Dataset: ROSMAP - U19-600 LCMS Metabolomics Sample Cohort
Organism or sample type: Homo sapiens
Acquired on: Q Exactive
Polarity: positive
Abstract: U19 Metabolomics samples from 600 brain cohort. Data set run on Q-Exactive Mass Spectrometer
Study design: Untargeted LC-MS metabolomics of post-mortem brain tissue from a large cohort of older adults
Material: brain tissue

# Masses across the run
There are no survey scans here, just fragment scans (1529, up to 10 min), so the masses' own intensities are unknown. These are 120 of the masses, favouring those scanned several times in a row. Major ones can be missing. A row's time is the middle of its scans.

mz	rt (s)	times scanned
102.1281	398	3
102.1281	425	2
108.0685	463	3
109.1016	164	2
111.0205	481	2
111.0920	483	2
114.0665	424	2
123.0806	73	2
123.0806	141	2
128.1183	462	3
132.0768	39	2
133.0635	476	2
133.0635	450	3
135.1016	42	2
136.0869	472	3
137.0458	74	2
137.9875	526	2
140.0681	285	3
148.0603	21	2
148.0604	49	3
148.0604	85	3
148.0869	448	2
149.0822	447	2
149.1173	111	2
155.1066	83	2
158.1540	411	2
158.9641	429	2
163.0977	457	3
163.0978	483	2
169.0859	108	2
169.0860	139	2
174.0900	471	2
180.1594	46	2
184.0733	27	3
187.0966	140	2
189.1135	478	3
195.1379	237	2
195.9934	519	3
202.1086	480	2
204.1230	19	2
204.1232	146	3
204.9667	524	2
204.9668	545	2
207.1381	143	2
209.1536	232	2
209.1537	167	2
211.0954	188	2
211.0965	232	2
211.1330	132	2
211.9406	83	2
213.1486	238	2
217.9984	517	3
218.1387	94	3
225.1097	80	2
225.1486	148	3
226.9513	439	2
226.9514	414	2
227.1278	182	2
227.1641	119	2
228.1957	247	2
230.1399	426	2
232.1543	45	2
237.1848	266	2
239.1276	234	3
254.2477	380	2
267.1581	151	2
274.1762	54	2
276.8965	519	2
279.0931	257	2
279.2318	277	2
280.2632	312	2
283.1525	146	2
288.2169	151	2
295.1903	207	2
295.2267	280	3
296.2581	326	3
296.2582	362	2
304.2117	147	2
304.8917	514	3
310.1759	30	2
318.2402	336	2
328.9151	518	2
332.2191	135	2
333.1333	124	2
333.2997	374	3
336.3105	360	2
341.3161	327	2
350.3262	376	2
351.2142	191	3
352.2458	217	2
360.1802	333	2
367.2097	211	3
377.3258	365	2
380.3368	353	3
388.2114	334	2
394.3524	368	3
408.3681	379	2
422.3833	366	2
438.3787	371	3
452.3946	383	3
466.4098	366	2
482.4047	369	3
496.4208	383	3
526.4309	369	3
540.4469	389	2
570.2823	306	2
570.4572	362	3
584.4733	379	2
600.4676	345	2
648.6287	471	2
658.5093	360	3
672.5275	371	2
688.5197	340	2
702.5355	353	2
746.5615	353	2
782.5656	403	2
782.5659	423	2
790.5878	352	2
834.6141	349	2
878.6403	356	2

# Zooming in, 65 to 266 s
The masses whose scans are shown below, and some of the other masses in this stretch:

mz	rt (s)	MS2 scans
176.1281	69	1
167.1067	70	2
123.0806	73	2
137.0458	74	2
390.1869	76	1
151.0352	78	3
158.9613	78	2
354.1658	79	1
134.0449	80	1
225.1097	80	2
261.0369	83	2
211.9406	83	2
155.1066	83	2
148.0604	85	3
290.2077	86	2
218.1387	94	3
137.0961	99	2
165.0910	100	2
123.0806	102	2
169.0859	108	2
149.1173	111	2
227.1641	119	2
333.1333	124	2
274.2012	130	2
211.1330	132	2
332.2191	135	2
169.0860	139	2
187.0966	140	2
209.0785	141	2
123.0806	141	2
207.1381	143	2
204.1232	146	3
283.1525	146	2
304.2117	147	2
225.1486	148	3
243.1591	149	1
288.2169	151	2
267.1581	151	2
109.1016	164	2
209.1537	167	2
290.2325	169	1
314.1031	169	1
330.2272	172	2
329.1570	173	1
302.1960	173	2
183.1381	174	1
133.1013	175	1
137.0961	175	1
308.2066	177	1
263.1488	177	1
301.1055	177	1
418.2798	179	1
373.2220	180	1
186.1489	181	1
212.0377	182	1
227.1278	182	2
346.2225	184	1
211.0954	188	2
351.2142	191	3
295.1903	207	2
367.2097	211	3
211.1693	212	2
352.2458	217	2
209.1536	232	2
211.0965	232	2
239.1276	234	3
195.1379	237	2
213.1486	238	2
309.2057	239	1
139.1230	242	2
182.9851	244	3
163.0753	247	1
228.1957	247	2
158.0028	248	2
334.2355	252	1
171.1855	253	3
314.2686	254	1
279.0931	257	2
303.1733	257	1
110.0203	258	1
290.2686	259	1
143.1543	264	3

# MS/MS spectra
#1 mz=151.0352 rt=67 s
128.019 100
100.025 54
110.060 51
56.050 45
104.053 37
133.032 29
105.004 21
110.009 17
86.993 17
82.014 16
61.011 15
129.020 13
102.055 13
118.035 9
Probably not a sample metabolite as such: magnesium adduct ion, MgC5H7N2O2+. This scan alone may not settle the call.

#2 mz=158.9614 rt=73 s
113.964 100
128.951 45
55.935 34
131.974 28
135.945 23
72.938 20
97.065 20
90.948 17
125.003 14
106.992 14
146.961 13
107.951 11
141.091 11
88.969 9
Reads as salt cluster ion.

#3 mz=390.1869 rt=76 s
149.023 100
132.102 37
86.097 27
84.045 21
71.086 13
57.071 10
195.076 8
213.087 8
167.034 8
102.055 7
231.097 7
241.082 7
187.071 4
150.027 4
[M+H]+ of C16H27N3O8; a weak lead is Glu-Glu-Ile, CCC(C)C(NC(=O)C(CCC(=O)O)NC(=O)C(N)CCC(=O)O)C(=O)O or something close to it. Likely class: Polypeptides.
Fragment ions:
  241.082 C10H13N2O5+
  231.097 C9H15N2O5+
  213.087 C9H13N2O4+
  195.076 C9H11N2O3+
  187.071 C7H11N2O4+
  167.034 C8H7O4+
  149.023 C8H5O3+
  132.102 C6H14NO2+
  102.055 C4H8NO2+
  86.097 C5H12N+
  84.045 C4H6NO+
  71.086 C5H11+
  57.071 C4H9+

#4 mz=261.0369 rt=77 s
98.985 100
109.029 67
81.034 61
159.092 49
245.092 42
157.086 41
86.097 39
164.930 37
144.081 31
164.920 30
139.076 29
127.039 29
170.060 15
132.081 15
Mass differences fit C6H10O5 to 98.985. By mass alone: 127.039 C6H7O3+, 109.029 C6H5O2+, 81.034 C5H5O+. Formula: undetermined. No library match.

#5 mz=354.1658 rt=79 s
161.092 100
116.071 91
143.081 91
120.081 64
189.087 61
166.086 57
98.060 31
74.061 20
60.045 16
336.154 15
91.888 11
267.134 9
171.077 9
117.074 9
Likely Ser-Thr-Phe, CC(O)C(NC(=O)C(N)CO)C(=O)NC(Cc1ccccc1)C(=O)O or a close isomer (C16H23N3O6, [M+H]+). Likely class: Polypeptides.
Fragment ions:
  267.134 C13H19N2O4+ (loss of C3H5NO2)
  189.087 C7H13N2O4+
  171.077 C7H11N2O3+
  166.086 C9H12NO2+
  161.092 C6H13N2O3+
  143.081 C6H11N2O2+
  120.081 C8H10N+
  116.071 C5H10NO2+
  98.060 C5H8NO+
  74.061 C3H8NO+
  60.045 C2H6NO+

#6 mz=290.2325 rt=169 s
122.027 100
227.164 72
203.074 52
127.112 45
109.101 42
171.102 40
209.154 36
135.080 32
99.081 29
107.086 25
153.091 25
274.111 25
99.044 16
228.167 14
C15H32NO4+; most likely C15H28O4 as [M+NH4]+. No structure assigned.
Fragment ions:
  227.164 C13H23O3+
  209.154 C13H21O2+
  153.091 C9H13O2+
  135.080 C9H11O+
  127.112 C8H15O+
  109.101 C8H13+
  107.086 C8H11+
  99.081 C6H11O+
  99.044 C5H7O2+

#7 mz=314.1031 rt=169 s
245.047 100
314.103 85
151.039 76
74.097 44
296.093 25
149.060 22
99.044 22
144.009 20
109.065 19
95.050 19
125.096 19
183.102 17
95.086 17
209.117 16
C12H21NNaO5S+; most likely C12H21NO5S as [M+Na]+. No structure assigned. Likely class: Carboxylic acids and derivatives.
Fragment ions:
  314.103 precursor
  296.093 C12H19NNaO4S+ (loss of H2O)
  209.117 C12H17O3+
  183.102 C10H15O3+
  151.039 C8H7O3+
  149.060 C9H9O2+
  125.096 C8H13O+
  109.065 C7H9O+
  99.044 C5H7O2+
  95.086 C7H11+
  95.050 C6H7O+
  74.097 C4H12N+

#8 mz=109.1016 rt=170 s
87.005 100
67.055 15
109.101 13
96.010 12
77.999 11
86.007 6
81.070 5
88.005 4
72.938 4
Ion formula C8H13+; adduct and structure open. This scan alone may not settle the call. Much of the strong signal is not assigned to this ion.

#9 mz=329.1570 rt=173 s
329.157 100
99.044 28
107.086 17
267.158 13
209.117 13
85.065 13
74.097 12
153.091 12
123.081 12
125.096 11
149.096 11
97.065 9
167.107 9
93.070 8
By mass alone: 149.096 C10H13O+, 125.096 C8H13O+, 123.081 C8H11O+, 107.086 C8H11+, 99.044 C5H7O2+, 97.065 C6H9O+, 93.070 C7H9+, 85.065 C5H9O+, 74.097 C4H12N+. Formula: undetermined. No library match.

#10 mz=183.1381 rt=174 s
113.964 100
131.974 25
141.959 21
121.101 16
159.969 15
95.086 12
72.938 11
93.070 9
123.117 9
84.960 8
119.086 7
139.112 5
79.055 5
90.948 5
C11H19O2+; most likely C11H18O2 as [M+H]+. No structure assigned. Much of the strong signal is not assigned to this ion.

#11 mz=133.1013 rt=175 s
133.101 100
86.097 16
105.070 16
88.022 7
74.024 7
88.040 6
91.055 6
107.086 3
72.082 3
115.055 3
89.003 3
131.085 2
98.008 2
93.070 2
Mass differences fit C2H4 to 105.070, C3H6 to 91.055. By mass alone: 131.085 C10H11+, 107.086 C8H11+, 105.070 C8H9+, 93.070 C7H9+, 91.055 C7H7+. Formula: undetermined. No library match.

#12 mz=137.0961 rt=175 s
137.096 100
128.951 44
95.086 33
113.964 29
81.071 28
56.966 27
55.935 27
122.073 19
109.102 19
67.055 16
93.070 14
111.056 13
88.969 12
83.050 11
C9H13O+; most likely C9H12O as [M+H]+. No structure assigned.

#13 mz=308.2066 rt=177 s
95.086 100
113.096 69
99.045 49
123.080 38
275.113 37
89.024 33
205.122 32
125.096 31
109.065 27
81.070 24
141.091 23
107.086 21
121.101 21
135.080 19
C14H30NO6+; most likely C14H26O6 as [M+NH4]+. No structure assigned.
Fragment ions:
  205.122 C13H17O2+
  141.091 C8H13O2+
  135.080 C9H11O+
  125.096 C8H13O+
  123.080 C8H11O+
  121.101 C9H13+
  113.096 C7H13O+
  109.065 C7H9O+
  107.086 C8H11+
  99.045 C5H7O2+
  95.086 C7H11+
  89.024 C3H5O3+
  81.070 C6H9+

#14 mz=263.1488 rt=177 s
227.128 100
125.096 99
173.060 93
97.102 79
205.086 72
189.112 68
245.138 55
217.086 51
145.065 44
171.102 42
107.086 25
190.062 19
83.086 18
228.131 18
Tentatively the lipid MG 9:1;O2 (C12H22O6, [M+H]+).
Fragment ions:
  245.138 C12H21O5+ (loss of H2O)
  227.128 C12H19O4+ (loss of 2 H2O)
  189.112 C9H17O4+ (loss of C3H6O2)
  171.102 C9H15O3+ (loss of C3H8O3)
  145.065 C10H9O+
  125.096 C8H13O+
  107.086 C8H11+
  97.102 C7H13+
  83.086 C6H11+

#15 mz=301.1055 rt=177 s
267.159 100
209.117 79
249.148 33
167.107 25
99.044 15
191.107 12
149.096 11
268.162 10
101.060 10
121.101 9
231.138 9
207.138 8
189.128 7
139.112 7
Elutes with scan 14, and together they fit one molecule, C12H22O6, as [M+H]+ there and [M+K]+ here. Without that clue: By mass alone: 149.096 C10H13O+, 139.112 C9H15O+, 121.101 C9H13+, 101.060 C5H9O2+, 99.044 C5H7O2+. Formula: undetermined. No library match.

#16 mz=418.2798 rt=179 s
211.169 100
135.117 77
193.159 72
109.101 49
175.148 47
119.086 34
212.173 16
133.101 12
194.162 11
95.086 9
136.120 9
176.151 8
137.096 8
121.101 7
C21H40NO7+; most likely C21H36O7 as [M+NH4]+. No structure assigned.
Fragment ions:
  211.169 C13H23O2+
  193.159 C13H21O+
  175.148 C13H19+
  137.096 C9H13O+
  135.117 C10H15+
  133.101 C10H13+
  121.101 C9H13+
  119.086 C9H11+
  109.101 C8H13+
  95.086 C7H11+

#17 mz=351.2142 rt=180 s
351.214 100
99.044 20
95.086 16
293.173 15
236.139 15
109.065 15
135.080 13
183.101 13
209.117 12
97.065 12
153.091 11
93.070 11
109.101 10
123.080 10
Ion formula probably C18H32NaO5+. This ion alone may not settle the call.
Fragment ions:
  351.214 precursor
  293.173 C15H26NaO4+ (loss of C3H6O)
  209.117 C12H17O3+
  183.101 C10H15O3+
  153.091 C9H13O2+
  135.080 C9H11O+
  123.080 C8H11O+
  109.101 C8H13+
  109.065 C7H9O+
  99.044 C5H7O2+
  97.065 C6H9O+
  95.086 C7H11+
  93.070 C7H9+

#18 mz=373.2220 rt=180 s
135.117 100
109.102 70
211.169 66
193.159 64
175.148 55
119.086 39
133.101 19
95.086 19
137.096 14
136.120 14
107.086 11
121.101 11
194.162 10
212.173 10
C19H33O7+; most likely C19H32O7 as [M+H]+. No structure assigned. Likely class: Fatty Acyls.
Fragment ions:
  211.169 C13H23O2+
  193.159 C13H21O+
  175.148 C13H19+
  137.096 C9H13O+
  135.117 C10H15+
  133.101 C10H13+
  121.101 C9H13+
  119.086 C9H11+
  109.102 C8H13+
  107.086 C8H11+
  95.086 C7H11+
Chance of each structure for C19H32O7 [M+H]+:
  CC1=CC(=O)CC(C)(C)C1CCC(C)OC1OC(CO)C(O)C(O)C1O, p=12%
  not listed, p=88%

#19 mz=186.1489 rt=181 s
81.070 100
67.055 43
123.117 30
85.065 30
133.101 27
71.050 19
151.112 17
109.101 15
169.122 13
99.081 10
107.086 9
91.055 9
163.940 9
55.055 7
C10H20NO2+; most likely C10H16O2 as [M+NH4]+. No structure assigned.
Fragment ions:
  169.122 C10H17O2+ (loss of NH3)
  151.112 C10H15O+ (loss of H2O + NH3)
  133.101 C10H13+ (loss of 2 H2O + NH3)
  123.117 C9H15+ (loss of CH5NO2)
  109.101 C8H13+ (loss of C2H7NO2)
  107.086 C8H11+
  99.081 C6H11O+ (loss of C4H9NO)
  91.055 C7H7+
  85.065 C5H9O+
  81.070 C6H9+
  71.050 C4H7O+
  67.055 C5H7+
  55.055 C4H7+

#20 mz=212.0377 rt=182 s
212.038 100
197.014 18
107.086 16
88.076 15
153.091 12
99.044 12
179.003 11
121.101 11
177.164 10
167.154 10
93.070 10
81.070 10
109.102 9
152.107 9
By mass alone: 99.044 C5H7O2+, 93.070 C7H9+, 81.070 C6H9+. Formula: undetermined. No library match.

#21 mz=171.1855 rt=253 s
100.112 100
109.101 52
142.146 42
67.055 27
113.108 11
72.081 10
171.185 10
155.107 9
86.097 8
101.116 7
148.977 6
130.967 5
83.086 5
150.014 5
C10H23N2+; most likely C10H22N2 as [M+H]+. No structure assigned.
Fragment ions:
  171.185 precursor
  113.108 C6H13N2+ (loss of C4H10)
  100.112 C6H14N+ (loss of C4H9N)
  86.097 C5H12N+ (loss of C5H11N)
  83.086 C6H11+ (loss of C4H12N2)
  72.081 C4H10N+ (loss of C6H13N)
  67.055 C5H7+

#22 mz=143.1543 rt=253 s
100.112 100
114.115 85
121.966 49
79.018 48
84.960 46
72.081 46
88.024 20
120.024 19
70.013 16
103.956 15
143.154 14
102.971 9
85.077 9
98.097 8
C8H19N2+; most likely C8H18N2 as [M+H]+. No structure assigned.
Fragment ions:
  143.154 precursor
  100.112 C6H14N+ (loss of C2H5N)
  98.097 C6H12N+ (loss of C2H7N)
  85.077 C4H9N2+ (loss of C4H10)
  72.081 C4H10N+ (loss of C4H9N)

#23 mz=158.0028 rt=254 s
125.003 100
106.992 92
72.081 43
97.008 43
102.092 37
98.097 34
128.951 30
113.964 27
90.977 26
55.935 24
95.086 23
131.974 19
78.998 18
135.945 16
Formula: undetermined. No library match.

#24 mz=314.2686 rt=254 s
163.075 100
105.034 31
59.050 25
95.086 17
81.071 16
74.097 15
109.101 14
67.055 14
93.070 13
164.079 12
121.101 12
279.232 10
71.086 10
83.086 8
Ion formula C18H36NO3+; adduct and structure open.
Fragment ions:
  279.232 C18H31O2+ (loss of H2O + NH3)
  121.101 C9H13+
  109.101 C8H13+
  105.034 C7H5O+
  95.086 C7H11+
  93.070 C7H9+
  83.086 C6H11+
  81.071 C6H9+
  71.086 C5H11+
  67.055 C5H7+
  59.050 C3H7O+

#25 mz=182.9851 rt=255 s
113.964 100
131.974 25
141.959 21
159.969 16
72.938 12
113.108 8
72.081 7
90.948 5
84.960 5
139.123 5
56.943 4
Reads as inorganic or metal-containing ion.

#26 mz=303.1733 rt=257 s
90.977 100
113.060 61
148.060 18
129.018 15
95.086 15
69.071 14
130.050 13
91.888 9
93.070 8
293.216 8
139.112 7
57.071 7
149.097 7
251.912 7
Ion formula C14H27N2O3S+; adduct and structure open. This scan alone may not settle the call. Much of the strong signal is not assigned to this ion.

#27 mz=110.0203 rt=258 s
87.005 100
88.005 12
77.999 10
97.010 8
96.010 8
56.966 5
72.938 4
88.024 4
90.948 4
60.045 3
Reads as inorganic or metal-containing ion. This scan alone may not settle the call.

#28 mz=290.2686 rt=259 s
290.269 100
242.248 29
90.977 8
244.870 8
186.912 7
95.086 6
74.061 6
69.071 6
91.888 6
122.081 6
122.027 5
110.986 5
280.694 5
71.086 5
Ion formula C16H36NO3+; adduct and structure open. This scan alone may not settle the call.

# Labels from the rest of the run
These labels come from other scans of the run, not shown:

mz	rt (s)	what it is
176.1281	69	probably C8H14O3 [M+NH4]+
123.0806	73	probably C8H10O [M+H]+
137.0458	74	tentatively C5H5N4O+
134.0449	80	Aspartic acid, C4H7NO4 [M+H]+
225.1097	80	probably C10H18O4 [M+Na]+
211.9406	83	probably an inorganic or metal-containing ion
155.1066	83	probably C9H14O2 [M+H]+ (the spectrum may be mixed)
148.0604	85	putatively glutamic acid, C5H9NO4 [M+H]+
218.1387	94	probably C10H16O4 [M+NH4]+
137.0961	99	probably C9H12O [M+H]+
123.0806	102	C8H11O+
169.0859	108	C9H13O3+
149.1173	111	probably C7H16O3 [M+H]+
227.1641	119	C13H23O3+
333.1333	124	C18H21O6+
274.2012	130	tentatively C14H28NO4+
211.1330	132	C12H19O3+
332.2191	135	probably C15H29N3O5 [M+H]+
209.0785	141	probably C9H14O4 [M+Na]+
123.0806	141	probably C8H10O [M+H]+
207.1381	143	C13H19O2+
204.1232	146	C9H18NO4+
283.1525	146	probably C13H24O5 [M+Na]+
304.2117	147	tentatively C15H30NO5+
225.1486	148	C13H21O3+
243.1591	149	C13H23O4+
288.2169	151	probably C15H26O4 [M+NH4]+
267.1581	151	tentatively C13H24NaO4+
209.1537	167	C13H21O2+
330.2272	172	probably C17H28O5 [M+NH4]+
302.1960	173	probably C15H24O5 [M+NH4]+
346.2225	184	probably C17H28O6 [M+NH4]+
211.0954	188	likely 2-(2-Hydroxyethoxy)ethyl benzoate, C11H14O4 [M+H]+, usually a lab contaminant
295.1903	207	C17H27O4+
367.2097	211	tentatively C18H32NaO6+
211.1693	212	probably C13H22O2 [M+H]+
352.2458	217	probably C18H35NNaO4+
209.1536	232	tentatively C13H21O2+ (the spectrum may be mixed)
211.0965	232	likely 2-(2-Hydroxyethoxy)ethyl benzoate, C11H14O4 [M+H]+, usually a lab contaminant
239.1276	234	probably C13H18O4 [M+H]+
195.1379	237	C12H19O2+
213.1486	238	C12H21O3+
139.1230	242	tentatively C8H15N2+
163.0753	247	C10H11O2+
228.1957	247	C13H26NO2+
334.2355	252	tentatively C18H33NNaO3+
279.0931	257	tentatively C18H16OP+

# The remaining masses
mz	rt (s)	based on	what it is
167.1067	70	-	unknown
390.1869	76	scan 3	tentatively Glu-Glu-Ile or an isomer, C16H27N3O8 [M+H]+
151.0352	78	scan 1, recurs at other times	probably a magnesium adduct ion (perhaps background, or a peak's tail)
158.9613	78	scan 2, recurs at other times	probably a salt cluster ion (perhaps background, or a peak's tail)
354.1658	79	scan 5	likely Ser-Thr-Phe or an isomer, C16H23N3O6 [M+H]+
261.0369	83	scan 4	unknown
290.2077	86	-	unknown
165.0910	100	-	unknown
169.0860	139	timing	probably [M+H-H2O]+ of the molecule that gives 209.0785 (C9H14O4)
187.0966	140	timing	probably [M+H]+ of the molecule that gives 209.0785 (C9H14O4)
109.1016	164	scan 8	probably C8H13+ (the spectrum may be mixed)
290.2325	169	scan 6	probably C15H28O4 [M+NH4]+
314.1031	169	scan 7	probably C12H21NO5S [M+Na]+
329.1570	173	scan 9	unknown
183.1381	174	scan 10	probably C11H18O2 [M+H]+ (the spectrum may be mixed)
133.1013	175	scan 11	unknown
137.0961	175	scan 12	probably C9H12O [M+H]+
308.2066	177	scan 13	probably C14H26O6 [M+NH4]+
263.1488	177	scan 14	tentatively MG 9:1;O2, C12H22O6 [M+H]+
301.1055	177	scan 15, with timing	probably [M+K]+ of the molecule that gives 263.1488 (tentatively MG 9:1;O2)
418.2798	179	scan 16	probably C21H36O7 [M+NH4]+
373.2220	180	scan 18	probably C19H32O7 [M+H]+
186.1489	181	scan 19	probably C10H16O2 [M+NH4]+
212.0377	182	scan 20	unknown
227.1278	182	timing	probably [M+H-2H2O]+ of the molecule that gives 263.1488 (tentatively MG 9:1;O2)
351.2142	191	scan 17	tentatively C18H32NaO5+
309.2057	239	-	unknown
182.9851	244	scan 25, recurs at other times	probably an inorganic or metal-containing ion (perhaps background, or a peak's tail)
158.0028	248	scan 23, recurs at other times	unknown (perhaps background, or a peak's tail)
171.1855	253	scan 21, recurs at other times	probably C10H22N2 [M+H]+ (perhaps background, or a peak's tail)
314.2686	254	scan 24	C18H36NO3+
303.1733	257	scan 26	probably C14H27N2O3S+ (the spectrum may be mixed)
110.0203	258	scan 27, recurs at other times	probably an inorganic or metal-containing ion (perhaps background, or a peak's tail)
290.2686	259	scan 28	probably C16H36NO3+
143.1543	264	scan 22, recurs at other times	probably C8H18N2 [M+H]+ (perhaps background, or a peak's tail)

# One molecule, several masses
- At 141 s, 3 masses probably come from one molecule, C9H14O4: 209.0785 [M+Na]+, 187.0966 [M+H]+ and 169.0860 [M+H-H2O]+.
- At 177 s, 3 masses probably come from one molecule, tentatively MG 9:1;O2 (C12H22O6): 263.1488 [M+H]+, 301.1055 [M+K]+ and 227.1278 [M+H-2H2O]+.